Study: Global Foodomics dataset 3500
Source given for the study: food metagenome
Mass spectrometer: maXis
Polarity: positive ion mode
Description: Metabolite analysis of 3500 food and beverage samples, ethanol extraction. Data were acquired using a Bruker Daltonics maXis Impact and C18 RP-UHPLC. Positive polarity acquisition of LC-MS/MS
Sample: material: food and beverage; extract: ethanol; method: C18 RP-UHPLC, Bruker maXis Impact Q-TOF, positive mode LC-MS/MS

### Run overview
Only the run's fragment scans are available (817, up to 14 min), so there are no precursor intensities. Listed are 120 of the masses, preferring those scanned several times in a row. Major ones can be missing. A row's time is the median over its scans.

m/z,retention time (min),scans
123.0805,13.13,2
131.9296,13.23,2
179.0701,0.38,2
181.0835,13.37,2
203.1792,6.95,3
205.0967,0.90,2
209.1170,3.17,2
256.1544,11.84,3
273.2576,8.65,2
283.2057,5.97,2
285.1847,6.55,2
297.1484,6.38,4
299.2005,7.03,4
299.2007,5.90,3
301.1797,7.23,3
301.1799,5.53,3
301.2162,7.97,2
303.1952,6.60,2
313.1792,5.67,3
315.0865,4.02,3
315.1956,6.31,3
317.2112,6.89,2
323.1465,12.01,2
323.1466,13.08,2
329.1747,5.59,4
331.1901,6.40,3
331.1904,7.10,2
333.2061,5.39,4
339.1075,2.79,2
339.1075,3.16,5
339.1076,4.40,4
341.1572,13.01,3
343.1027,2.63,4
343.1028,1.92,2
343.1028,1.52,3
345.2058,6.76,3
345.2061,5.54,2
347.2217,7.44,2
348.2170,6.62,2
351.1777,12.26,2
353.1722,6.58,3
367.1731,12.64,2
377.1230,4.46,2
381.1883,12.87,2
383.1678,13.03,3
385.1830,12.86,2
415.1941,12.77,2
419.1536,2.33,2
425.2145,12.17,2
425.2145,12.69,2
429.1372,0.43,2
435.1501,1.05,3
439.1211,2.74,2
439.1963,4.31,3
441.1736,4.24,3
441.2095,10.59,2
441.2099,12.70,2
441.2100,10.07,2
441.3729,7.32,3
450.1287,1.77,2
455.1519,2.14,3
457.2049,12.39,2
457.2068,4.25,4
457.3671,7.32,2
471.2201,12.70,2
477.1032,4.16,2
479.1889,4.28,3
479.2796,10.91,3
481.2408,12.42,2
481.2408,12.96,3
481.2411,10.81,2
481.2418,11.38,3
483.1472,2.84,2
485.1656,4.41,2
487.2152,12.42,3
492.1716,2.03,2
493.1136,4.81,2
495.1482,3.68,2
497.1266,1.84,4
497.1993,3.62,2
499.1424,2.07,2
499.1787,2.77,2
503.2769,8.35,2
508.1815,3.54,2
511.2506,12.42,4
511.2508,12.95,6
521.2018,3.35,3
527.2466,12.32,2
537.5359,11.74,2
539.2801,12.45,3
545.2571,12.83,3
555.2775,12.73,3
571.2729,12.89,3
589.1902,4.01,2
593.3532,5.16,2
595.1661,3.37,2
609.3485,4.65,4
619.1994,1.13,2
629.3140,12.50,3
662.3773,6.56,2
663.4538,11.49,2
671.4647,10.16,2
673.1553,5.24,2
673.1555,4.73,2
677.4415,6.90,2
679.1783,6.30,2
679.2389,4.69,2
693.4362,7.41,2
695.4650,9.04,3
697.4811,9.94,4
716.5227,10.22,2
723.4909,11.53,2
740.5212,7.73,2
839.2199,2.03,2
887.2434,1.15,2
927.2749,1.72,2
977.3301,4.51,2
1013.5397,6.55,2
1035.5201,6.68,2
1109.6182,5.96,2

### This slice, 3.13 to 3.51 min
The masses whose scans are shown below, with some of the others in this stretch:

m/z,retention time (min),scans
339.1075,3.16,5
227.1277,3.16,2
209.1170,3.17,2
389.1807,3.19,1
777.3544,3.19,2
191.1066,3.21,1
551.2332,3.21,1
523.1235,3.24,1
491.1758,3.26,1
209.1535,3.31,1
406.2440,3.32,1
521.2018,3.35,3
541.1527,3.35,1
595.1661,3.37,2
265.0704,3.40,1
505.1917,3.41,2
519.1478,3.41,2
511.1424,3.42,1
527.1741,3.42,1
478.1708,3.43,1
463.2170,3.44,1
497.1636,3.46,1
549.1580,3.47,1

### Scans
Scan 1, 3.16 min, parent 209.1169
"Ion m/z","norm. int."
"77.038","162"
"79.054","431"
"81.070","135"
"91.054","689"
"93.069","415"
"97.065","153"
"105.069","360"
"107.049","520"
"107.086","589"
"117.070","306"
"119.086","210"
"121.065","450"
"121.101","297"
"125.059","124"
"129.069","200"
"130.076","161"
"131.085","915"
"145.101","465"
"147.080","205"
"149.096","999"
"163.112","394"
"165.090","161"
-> The ion is C12H17O3+. Estimated probability 1.00.
Peak assignments:
- m/z 165.090 C10H13O2+ (loss of C2H4O)
- m/z 163.112 C11H15O+ (loss of CH2O2)
- m/z 149.096 C10H13O+ (loss of C2H4O2)
- m/z 147.080 C10H11O+ (loss of C2H6O2)
- m/z 145.101 C11H13+ (loss of CH2O2 + H2O)
- m/z 131.085 C10H11+ (loss of C2H6O3)
- m/z 129.069 C10H9+
- m/z 125.059 C7H9O2+ (loss of C5H8O)
- m/z 121.101 C9H13+ (loss of C3H4O3)
- m/z 121.065 C8H9O+ (loss of C4H8O2)
- m/z 119.086 C9H11+ (loss of C3H6O3)
- m/z 117.070 C9H9+ (loss of C3H8O3)
- m/z 107.086 C8H11+
- m/z 107.049 C7H7O+
- m/z 97.065 C6H9O+
- m/z 93.069 C7H9+
- m/z 91.054 C7H7+
- m/z 81.070 C6H9+
- m/z 79.054 C6H7+
- m/z 77.038 C6H5+

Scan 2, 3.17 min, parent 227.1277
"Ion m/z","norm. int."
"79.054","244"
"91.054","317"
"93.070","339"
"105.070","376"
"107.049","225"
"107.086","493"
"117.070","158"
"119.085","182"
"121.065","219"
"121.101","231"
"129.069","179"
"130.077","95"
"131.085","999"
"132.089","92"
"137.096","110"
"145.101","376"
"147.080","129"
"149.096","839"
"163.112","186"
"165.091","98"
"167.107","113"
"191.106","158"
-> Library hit: 12-hydroxyjasmonic acid; C12H18O4; [M+H]+; O=C(O)CC1CCC(=O)C1CC=CCCO. (Lipids and lipid-like molecules / Fatty Acyls).
Peak assignments:
- m/z 191.106 C12H15O2+ (loss of 2 H2O)
- m/z 167.107 C10H15O2+ (loss of C2H4O2)
- m/z 165.091 C10H13O2+ (loss of C2H6O2)
- m/z 163.112 C11H15O+ (loss of CH2O2 + H2O)
- m/z 149.096 C10H13O+ (loss of C2H6O3)
- m/z 147.080 C10H11O+
- m/z 145.101 C11H13+
- m/z 137.096 C9H13O+ (loss of C3H6O3)
- m/z 131.085 C10H11+
- m/z 129.069 C10H9+
- m/z 121.101 C9H13+
- m/z 121.065 C8H9O+
- m/z 119.085 C9H11+
- m/z 117.070 C9H9+
- m/z 107.086 C8H11+
- m/z 107.049 C7H7O+
- m/z 105.070 C8H9+
- m/z 93.070 C7H9+
- m/z 91.054 C7H7+
- m/z 79.054 C6H7+

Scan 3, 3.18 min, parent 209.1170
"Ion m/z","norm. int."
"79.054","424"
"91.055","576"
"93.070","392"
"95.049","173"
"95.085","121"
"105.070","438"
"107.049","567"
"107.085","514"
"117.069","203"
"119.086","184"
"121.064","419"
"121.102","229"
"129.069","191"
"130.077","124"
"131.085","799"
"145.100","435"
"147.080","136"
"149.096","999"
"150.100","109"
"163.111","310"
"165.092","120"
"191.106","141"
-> Elutes with scan 2, and the two masses fit one molecule, C12H18O4, as [M+H]+ there and [M+H-H2O]+ here. That would make the ion C12H17O3+.
Peak assignments:
- m/z 191.106 C12H15O2+ (loss of H2O)
- m/z 165.092 C10H13O2+ (loss of C2H4O)
- m/z 163.111 C11H15O+ (loss of CH2O2)
- m/z 149.096 C10H13O+ (loss of C2H4O2)
- m/z 147.080 C10H11O+ (loss of C2H6O2)
- m/z 145.100 C11H13+ (loss of CH2O2 + H2O)
- m/z 131.085 C10H11+ (loss of C2H6O3)
- m/z 130.077 C10H10+•
- m/z 129.069 C10H9+
- m/z 121.102 C9H13+ (loss of C3H4O3)
- m/z 121.064 C8H9O+ (loss of C4H8O2)
- m/z 119.086 C9H11+ (loss of C3H6O3)
- m/z 117.069 C9H9+ (loss of C3H8O3)
- m/z 107.085 C8H11+
- m/z 107.049 C7H7O+
- m/z 105.070 C8H9+
- m/z 95.085 C7H11+
- m/z 95.049 C6H7O+
- m/z 93.070 C7H9+
- m/z 91.055 C7H7+
- m/z 79.054 C6H7+

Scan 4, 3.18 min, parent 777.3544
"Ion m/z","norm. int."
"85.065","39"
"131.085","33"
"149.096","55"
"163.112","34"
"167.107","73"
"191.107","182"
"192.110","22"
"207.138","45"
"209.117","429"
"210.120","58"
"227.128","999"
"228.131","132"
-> Tentative composition C36H57O18+. Estimated probability 0.73.
Peak assignments:
- m/z 227.128 C12H19O4+
- m/z 209.117 C12H17O3+
- m/z 207.138 C13H19O2+
- m/z 191.107 C12H15O2+
- m/z 167.107 C10H15O2+
- m/z 149.096 C10H13O+

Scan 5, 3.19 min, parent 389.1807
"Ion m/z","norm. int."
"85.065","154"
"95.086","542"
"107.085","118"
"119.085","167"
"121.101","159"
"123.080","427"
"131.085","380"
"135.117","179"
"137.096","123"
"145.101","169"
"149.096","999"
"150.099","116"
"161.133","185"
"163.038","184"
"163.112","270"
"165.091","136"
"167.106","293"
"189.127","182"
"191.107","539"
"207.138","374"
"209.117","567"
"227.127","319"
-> [M+H]+ of C18H28O9. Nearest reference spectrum 12:4+3O fatty acyl hexoside, O=C(O)CC1CCC(=O)C1CC=CCCOC1OC(CO)C(O)C(O)C1O; the fit is partial, so an isomer is as likely. (Lipids and lipid-like molecules / Fatty Acyls).
Peak assignments:
- m/z 227.127 C12H19O4+
- m/z 209.117 C12H17O3+
- m/z 191.107 C12H15O2+
- m/z 167.106 C10H15O2+
- m/z 165.091 C10H13O2+
- m/z 163.112 C11H15O+
- m/z 149.096 C10H13O+
- m/z 145.101 C11H13+
- m/z 135.117 C10H15+
- m/z 131.085 C10H11+
- m/z 121.101 C9H13+
- m/z 119.085 C9H11+
- m/z 107.085 C8H11+
- m/z 85.065 C5H9O+

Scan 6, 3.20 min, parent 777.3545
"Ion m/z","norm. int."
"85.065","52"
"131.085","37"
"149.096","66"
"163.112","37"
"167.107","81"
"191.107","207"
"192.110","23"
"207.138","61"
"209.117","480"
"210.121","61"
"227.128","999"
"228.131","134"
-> Tentative composition C36H57O18+. Estimated probability 0.73.
Peak assignments:
- m/z 227.128 C12H19O4+
- m/z 209.117 C12H17O3+
- m/z 207.138 C13H19O2+
- m/z 191.107 C12H15O2+
- m/z 167.107 C10H15O2+
- m/z 149.096 C10H13O+
- m/z 85.065 C5H9O+

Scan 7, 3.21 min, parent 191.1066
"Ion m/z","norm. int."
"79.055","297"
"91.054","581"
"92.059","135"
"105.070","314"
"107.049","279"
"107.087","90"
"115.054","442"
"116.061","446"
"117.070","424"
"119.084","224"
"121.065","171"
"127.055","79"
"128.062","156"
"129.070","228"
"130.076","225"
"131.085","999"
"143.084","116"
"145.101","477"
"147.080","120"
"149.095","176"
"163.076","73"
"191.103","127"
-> Elutes with scan 2, and the two masses fit one molecule, C12H18O4, as [M+H]+ there and [M+H-2H2O]+ here. So this ion is probably C12H15O2+.
Peak assignments:
- m/z 163.076 C10H11O2+ (loss of C2H4)
- m/z 149.095 C10H13O+ (loss of C2H2O)
- m/z 147.080 C10H11O+ (loss of C2H4O)
- m/z 145.101 C11H13+ (loss of CH2O2)
- m/z 131.085 C10H11+ (loss of C2H4O2)
- m/z 129.070 C10H9+ (loss of C2H6O2)
- m/z 128.062 C10H8+•
- m/z 121.065 C8H9O+ (loss of C4H6O)
- m/z 117.070 C9H9+ (loss of C3H6O2)
- m/z 116.061 C9H8+•
- m/z 115.054 C9H7+ (loss of C3H8O2)
- m/z 107.049 C7H7O+ (loss of C5H8O)
- m/z 105.070 C8H9+ (loss of C4H6O2)
- m/z 91.054 C7H7+
- m/z 79.055 C6H7+

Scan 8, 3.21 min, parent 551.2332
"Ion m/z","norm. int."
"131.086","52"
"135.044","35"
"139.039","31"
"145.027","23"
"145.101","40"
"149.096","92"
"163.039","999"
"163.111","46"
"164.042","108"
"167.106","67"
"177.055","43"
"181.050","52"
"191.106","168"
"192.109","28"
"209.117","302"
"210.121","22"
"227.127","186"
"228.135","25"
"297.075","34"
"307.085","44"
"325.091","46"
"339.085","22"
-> Tentative composition C24H39O14+. Estimated probability 0.55.
Peak assignments:
- m/z 227.127 C12H19O4+
- m/z 209.117 C12H17O3+
- m/z 191.106 C12H15O2+
- m/z 181.050 C9H9O4+
- m/z 177.055 C10H9O3+
- m/z 167.106 C10H15O2+
- m/z 163.111 C11H15O+
- m/z 163.039 C9H7O3+
- m/z 149.096 C10H13O+
- m/z 131.086 C10H11+
Ranked candidates for C24H38O14 [M+H]+:
- CC=CC(CC1C(=O)CCC1CC(=O)O)OC1OC(CO)C(OC2OC(CO)C(O)C(O)C2O)C(O)C1O: 0.30
- none of these: 0.70

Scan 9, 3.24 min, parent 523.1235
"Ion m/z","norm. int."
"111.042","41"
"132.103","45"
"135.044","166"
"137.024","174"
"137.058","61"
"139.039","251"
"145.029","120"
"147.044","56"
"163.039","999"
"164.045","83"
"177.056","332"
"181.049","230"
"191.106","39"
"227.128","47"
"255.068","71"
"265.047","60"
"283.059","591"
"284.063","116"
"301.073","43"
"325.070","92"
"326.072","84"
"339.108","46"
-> C27H23O11+; most likely C27H22O11 as [M+H]+. No structure assigned. Estimated probability 0.72.
Peak assignments:
- m/z 325.070 C18H13O6+
- m/z 283.059 C16H11O5+
- m/z 181.049 C9H9O4+
- m/z 163.039 C9H7O3+
- m/z 147.044 C9H7O2+
- m/z 145.029 C9H5O2+
- m/z 139.039 C7H7O3+
- m/z 137.024 C7H5O3+
- m/z 135.044 C8H7O2+

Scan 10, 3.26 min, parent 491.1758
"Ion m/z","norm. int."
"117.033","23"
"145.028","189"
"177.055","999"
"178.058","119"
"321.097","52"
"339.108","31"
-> C21H31O13+; most likely C21H30O13 as [M+H]+. No structure assigned. Estimated probability 0.99. Likely class: Fatty Acyls.
Peak assignments:
- m/z 177.055 C10H9O3+
- m/z 145.028 C9H5O2+
Ranked candidates for C21H30O13 [M+H]+:
- COc1cc(C=CC(=O)OCC2OC(OCC(O)C(O)C(O)CO)C(O)C(O)C2O)ccc1O (in silico): 0.20
- none of these: 0.80

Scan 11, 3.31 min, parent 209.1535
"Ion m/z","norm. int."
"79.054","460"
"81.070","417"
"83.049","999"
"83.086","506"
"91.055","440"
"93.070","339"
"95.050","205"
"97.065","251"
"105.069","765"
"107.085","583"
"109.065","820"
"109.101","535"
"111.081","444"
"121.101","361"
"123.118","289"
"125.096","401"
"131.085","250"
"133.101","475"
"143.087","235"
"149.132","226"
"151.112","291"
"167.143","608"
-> The ion is C13H21O2+. Estimated probability 1.00.
Peak assignments:
- m/z 167.143 C11H19O+ (loss of C2H2O)
- m/z 151.112 C10H15O+ (loss of C3H6O)
- m/z 149.132 C11H17+ (loss of C2H4O2)
- m/z 133.101 C10H13+ (loss of C3H8O2)
- m/z 131.085 C10H11+
- m/z 125.096 C8H13O+ (loss of C5H8O)
- m/z 123.118 C9H15+ (loss of C4H6O2)
- m/z 121.101 C9H13+ (loss of C4H8O2)
- m/z 111.081 C7H11O+ (loss of C6H10O)
- m/z 109.101 C8H13+
- m/z 109.065 C7H9O+
- m/z 107.085 C8H11+
- m/z 105.069 C8H9+
- m/z 97.065 C6H9O+
- m/z 95.050 C6H7O+
- m/z 93.070 C7H9+
- m/z 91.055 C7H7+
- m/z 83.086 C6H11+
- m/z 83.049 C5H7O+
- m/z 81.070 C6H9+
- m/z 79.054 C6H7+

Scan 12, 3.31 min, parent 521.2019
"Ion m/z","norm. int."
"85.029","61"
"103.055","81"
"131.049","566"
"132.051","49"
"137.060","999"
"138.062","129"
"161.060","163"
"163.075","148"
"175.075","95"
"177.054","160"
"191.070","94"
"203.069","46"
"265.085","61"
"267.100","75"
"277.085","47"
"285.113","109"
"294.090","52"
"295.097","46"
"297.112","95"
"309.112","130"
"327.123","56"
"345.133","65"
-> C26H33O11+; most likely C26H32O11 as [M+H]+. No structure assigned. A better scan would help confirm this. Estimated probability 0.86.
Peak assignments:
- m/z 345.133 C19H21O6+
- m/z 327.123 C19H19O5+
- m/z 309.112 C19H17O4+
- m/z 297.112 C18H17O4+
- m/z 295.097 C18H15O4+
- m/z 277.085 C18H13O3+
- m/z 267.100 C17H15O3+
- m/z 265.085 C17H13O3+
- m/z 191.070 C11H11O3+
- m/z 177.054 C10H9O3+
- m/z 175.075 C11H11O2+
- m/z 163.075 C10H11O2+
- m/z 161.060 C10H9O2+
- m/z 137.060 C8H9O2+
- m/z 131.049 C9H7O+
- m/z 103.055 C8H7+
- m/z 85.029 C4H5O2+

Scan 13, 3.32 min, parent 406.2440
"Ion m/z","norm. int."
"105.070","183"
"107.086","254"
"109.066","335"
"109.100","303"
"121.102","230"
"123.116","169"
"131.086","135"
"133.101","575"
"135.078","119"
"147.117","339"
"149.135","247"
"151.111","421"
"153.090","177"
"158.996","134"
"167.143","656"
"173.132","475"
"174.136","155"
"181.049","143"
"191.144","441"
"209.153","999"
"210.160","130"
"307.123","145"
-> C19H36NO8+; most likely C19H32O8 as [M+NH4]+. No structure assigned. Estimated probability 0.95. Likely class: Prenol lipids.
Peak assignments:
- m/z 209.153 C13H21O2+
- m/z 181.049 C9H9O4+
- m/z 173.132 C13H17+
- m/z 167.143 C11H19O+
- m/z 153.090 C9H13O2+
- m/z 147.117 C11H15+
- m/z 133.101 C10H13+
- m/z 131.086 C10H11+
- m/z 123.116 C9H15+
- m/z 121.102 C9H13+
- m/z 109.100 C8H13+
- m/z 107.086 C8H11+
- m/z 105.070 C8H9+

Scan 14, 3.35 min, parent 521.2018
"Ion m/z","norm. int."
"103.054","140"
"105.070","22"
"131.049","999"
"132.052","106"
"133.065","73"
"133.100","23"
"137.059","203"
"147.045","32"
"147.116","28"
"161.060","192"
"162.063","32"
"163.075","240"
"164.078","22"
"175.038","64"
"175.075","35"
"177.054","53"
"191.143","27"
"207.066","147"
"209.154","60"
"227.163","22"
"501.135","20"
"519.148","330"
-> C26H33O11+; most likely C26H32O11 as [M+H]+. No structure assigned. Estimated probability 0.92.
Peak assignments:
- m/z 209.154 C13H21O2+
- m/z 207.066 C11H11O4+
- m/z 177.054 C10H9O3+
- m/z 175.038 C10H7O3+
- m/z 163.075 C10H11O2+
- m/z 161.060 C10H9O2+
- m/z 137.059 C8H9O2+
- m/z 133.065 C9H9O+
- m/z 131.049 C9H7O+
- m/z 103.054 C8H7+

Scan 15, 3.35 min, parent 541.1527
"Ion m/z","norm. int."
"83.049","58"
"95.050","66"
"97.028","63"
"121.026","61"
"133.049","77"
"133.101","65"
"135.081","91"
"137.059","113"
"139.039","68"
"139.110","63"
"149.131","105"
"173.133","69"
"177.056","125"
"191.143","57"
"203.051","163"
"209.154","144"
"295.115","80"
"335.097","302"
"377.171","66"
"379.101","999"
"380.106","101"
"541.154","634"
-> C22H30NaO14+; most likely C22H30O14 as [M+Na]+. No structure assigned. Estimated probability 0.98.
Peak assignments:
- m/z 541.154 precursor
- m/z 335.097 C13H19O10+
- m/z 295.115 C13H20NaO6+
- m/z 209.154 C13H21O2+
- m/z 191.143 C13H19O+
- m/z 173.133 C13H17+
- m/z 139.110 C7H16NaO+
- m/z 139.039 C7H7O3+
- m/z 137.059 C8H9O2+
- m/z 135.081 C9H11O+
- m/z 133.101 C10H13+
- m/z 133.049 C5H9O4+
- m/z 121.026 C5H6NaO2+
- m/z 97.028 C5H5O2+
- m/z 83.049 C5H7O+
Ranked candidates for C22H30O14 [M+Na]+:
- Arillatose B, COc1cc(C=CC(=O)OCC2OC(OC3(CO)OC(CO)C(O)C3O)C(O)C(O)C2O)ccc1O: 0.07
- COc1cc(C=CC(=O)OCC2OC(CO)(OC3OC(CO)C(O)C(O)C3O)C(O)C2O)ccc1O: 0.05
- Sibiricose A5, COc1cc(C=CC(=O)OC2C(O)C(CO)OC2(CO)OC2OC(CO)C(O)C(O)C2O)ccc1O: 0.04
- none of these: 0.84

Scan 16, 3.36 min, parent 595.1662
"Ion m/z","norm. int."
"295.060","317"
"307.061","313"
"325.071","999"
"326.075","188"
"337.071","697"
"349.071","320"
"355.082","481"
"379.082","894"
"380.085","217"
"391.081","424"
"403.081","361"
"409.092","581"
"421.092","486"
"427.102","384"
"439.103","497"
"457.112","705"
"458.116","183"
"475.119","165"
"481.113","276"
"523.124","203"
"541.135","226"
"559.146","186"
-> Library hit: Vicenin 2; C27H30O15; [M+H]+; O=c1cc(-c2ccc(O)cc2)oc2c(C3OC(CO)C(O)C(O)C3O)c(O)c(C3OC(CO)C(O)C(O)C3O)c(O)c12. Alternative with the same formula: 5,7-dihydroxy-3-(4-hydroxyphenyl)-6,8-bis[3,4,5-trihydroxy-6-(hydroxymethyl)oxan-2-yl]chromen-4-one (O=c1c(-c2ccc(O)cc2)coc2c(C3OC(CO)C(O)C(O)C3O)c(O)c(C3OC(CO)C(O)C(O)C3O)c(O)c12). Class: Flavonoids.
Peak assignments:
- m/z 559.146 C27H27O13+ (loss of 2 H2O)
- m/z 541.135 C27H25O12+ (loss of 3 H2O)
- m/z 523.124 C27H23O11+
- m/z 481.113 C25H21O10+
- m/z 457.112 C23H21O10+
- m/z 427.102 C22H19O9+
- m/z 355.082 C19H15O7+
- m/z 337.071 C19H13O6+
- m/z 325.071 C18H13O6+
- m/z 307.061 C18H11O5+
- m/z 295.060 C17H11O5+

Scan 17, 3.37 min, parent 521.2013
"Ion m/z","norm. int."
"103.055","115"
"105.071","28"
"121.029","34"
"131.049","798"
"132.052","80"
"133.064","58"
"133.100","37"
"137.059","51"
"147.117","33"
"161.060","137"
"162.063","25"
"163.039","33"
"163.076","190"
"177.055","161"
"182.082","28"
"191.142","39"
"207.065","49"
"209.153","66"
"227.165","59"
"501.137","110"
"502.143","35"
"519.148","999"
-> C26H33O11+; most likely C26H32O11 as [M+H]+. No structure assigned. Estimated probability 0.92.
Peak assignments:
- m/z 209.153 C13H21O2+
- m/z 207.065 C11H11O4+
- m/z 177.055 C10H9O3+
- m/z 163.076 C10H11O2+
- m/z 161.060 C10H9O2+
- m/z 137.059 C8H9O2+
- m/z 133.064 C9H9O+
- m/z 131.049 C9H7O+
- m/z 103.055 C8H7+

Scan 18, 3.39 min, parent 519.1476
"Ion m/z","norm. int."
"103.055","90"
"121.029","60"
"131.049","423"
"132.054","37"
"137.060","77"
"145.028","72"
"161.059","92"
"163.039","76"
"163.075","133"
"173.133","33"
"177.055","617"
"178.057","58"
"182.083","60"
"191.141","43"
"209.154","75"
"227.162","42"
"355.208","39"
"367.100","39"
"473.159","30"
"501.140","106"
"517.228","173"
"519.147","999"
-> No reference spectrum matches. Formula: undetermined. Low-mass fragments fit 173.133 C13H17+, 103.055 C8H7+.

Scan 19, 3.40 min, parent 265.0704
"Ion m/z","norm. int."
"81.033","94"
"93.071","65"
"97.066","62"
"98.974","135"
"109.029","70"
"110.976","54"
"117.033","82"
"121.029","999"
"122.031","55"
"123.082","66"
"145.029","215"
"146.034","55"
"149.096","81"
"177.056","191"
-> Tentative composition C13H13O6+. Estimated probability 0.74.
Peak assignments:
- m/z 149.096 C10H13O+
- m/z 145.029 C9H5O2+
- m/z 121.029 C7H5O2+
- m/z 117.033 C8H5O+
- m/z 109.029 C6H5O2+
- m/z 81.033 C5H5O+

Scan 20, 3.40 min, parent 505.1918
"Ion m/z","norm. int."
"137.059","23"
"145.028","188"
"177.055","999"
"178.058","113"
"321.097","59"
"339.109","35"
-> C22H33O13+; most likely C22H32O13 as [M+H]+. No structure assigned. Estimated probability 0.99.
Peak assignments:
- m/z 177.055 C10H9O3+
- m/z 145.028 C9H5O2+
Ranked candidates for C22H32O13 [M+H]+:
- COc1cc(C=CC(=O)OCC2OC(OCC(O)C(O)C(O)C(C)O)C(O)C(O)C2O)ccc1O (in silico): 0.20
- none of these: 0.80

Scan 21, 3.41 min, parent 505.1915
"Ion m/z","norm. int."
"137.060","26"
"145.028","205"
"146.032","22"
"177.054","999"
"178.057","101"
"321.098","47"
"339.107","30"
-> C22H33O13+; most likely C22H32O13 as [M+H]+. No structure assigned. Estimated probability 0.99.
Peak assignments:
- m/z 177.054 C10H9O3+
- m/z 145.028 C9H5O2+
Ranked candidates for C22H32O13 [M+H]+:
- COc1cc(C=CC(=O)OCC2OC(OCC(O)C(O)C(O)C(C)O)C(O)C(O)C2O)ccc1O (in silico): 0.20
- none of these: 0.80

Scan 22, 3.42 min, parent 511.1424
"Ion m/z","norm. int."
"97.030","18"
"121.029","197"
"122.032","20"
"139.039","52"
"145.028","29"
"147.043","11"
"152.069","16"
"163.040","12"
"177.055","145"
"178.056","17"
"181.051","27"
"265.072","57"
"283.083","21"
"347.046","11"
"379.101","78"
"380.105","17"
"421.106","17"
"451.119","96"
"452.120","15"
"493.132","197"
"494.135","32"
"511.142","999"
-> The ion is C21H28NaO13+. Estimated probability 0.98.
Peak assignments:
- m/z 511.142 precursor
- m/z 493.132 C21H26NaO12+ (loss of H2O)
- m/z 451.119 C19H24NaO11+ (loss of C2H4O2)
- m/z 379.101 C18H19O9+
- m/z 177.055 C10H9O3+
- m/z 145.028 C9H5O2+
- m/z 139.039 C7H7O3+
- m/z 121.029 C7H5O2+

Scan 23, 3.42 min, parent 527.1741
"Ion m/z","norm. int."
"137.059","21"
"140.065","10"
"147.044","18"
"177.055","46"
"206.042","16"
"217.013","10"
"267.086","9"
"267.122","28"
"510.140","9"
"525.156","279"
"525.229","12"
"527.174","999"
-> Appears at about the same time as scan 20, and together they fit one molecule, C22H32O13, as [M+H]+ there and [M+Na]+ here. Going by this scan only: Tentative composition C24H31O13+. A better scan would help confirm this.

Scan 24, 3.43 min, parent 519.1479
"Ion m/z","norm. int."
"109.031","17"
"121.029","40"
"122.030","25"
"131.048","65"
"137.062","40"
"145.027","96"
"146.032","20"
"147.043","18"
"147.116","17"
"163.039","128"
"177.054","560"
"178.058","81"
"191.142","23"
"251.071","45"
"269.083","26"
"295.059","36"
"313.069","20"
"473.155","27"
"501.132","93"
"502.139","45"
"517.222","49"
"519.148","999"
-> Tentative composition C23H28NaO12+. The call may need more than this one scan. Estimated probability 0.74.
Peak assignments:
- m/z 519.148 precursor
- m/z 251.071 C16H11O3+
- m/z 191.142 C13H19O+
- m/z 177.054 C10H9O3+
- m/z 163.039 C9H7O3+
- m/z 145.027 C9H5O2+
- m/z 131.048 C9H7O+

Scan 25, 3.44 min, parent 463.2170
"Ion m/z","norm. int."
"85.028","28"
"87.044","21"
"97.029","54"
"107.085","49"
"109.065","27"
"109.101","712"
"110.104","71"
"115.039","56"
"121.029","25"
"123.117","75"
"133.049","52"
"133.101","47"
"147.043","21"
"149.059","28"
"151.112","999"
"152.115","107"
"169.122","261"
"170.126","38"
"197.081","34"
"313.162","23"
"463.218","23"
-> The ion is C21H35O11+. Estimated probability 0.99.
Peak assignments:
- m/z 463.218 precursor
- m/z 169.122 C10H17O2+
- m/z 151.112 C10H15O+
- m/z 133.101 C10H13+
- m/z 133.049 C5H9O4+
- m/z 123.117 C9H15+
- m/z 115.039 C5H7O3+
- m/z 109.101 C8H13+
- m/z 107.085 C8H11+
- m/z 97.029 C5H5O2+

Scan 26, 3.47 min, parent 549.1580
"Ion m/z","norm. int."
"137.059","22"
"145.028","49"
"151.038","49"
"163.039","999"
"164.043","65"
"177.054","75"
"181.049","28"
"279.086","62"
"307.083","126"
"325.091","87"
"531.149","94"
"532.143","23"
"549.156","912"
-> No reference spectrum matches. Tentative formulas, best first: C25H26N4NaO9+, score 0.11.

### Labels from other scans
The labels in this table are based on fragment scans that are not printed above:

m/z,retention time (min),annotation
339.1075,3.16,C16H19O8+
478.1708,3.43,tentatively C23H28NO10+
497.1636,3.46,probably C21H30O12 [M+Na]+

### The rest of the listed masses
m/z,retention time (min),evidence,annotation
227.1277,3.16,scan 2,"putatively 12-hydroxyjasmonic acid, C12H18O4 [M+H]+"
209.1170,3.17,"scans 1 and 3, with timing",probably [M+H-H2O]+ of the molecule that gives 227.1277 (putatively 12-hydroxyjasmonic acid)
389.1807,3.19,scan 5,"tentatively 12:4+3O fatty acyl hexoside or an isomer, C18H28O9 [M+H]+"
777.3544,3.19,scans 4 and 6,tentatively C36H57O18+
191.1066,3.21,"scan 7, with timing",probably [M+H-2H2O]+ of the molecule that gives 227.1277 (putatively 12-hydroxyjasmonic acid)
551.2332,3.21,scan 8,tentatively C24H39O14+
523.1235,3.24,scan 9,probably C27H22O11 [M+H]+
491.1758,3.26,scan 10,probably C21H30O13 [M+H]+
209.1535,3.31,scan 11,C13H21O2+
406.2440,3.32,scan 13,probably C19H32O8 [M+NH4]+
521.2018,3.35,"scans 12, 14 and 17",probably C26H32O11 [M+H]+
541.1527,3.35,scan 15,probably C22H30O14 [M+Na]+
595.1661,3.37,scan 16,"putatively Vicenin 2 or an isomer, C27H30O15 [M+H]+"
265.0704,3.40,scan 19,tentatively C13H13O6+
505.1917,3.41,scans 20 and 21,probably C22H32O13 [M+H]+
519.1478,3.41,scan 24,tentatively C23H28NaO12+
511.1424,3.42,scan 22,C21H28NaO13+
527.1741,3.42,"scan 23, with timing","tentatively C24H31O13+, though it may just be [M+Na]+ of the molecule that gives 505.1917 (C22H32O13)"
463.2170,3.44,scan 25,C21H35O11+
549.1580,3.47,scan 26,unassigned

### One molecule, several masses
- At 3.16 min, 3 masses probably come from one molecule, putatively 12-hydroxyjasmonic acid (C12H18O4): 227.1277 [M+H]+, 209.1170 [M+H-H2O]+ and 191.1066 [M+H-2H2O]+.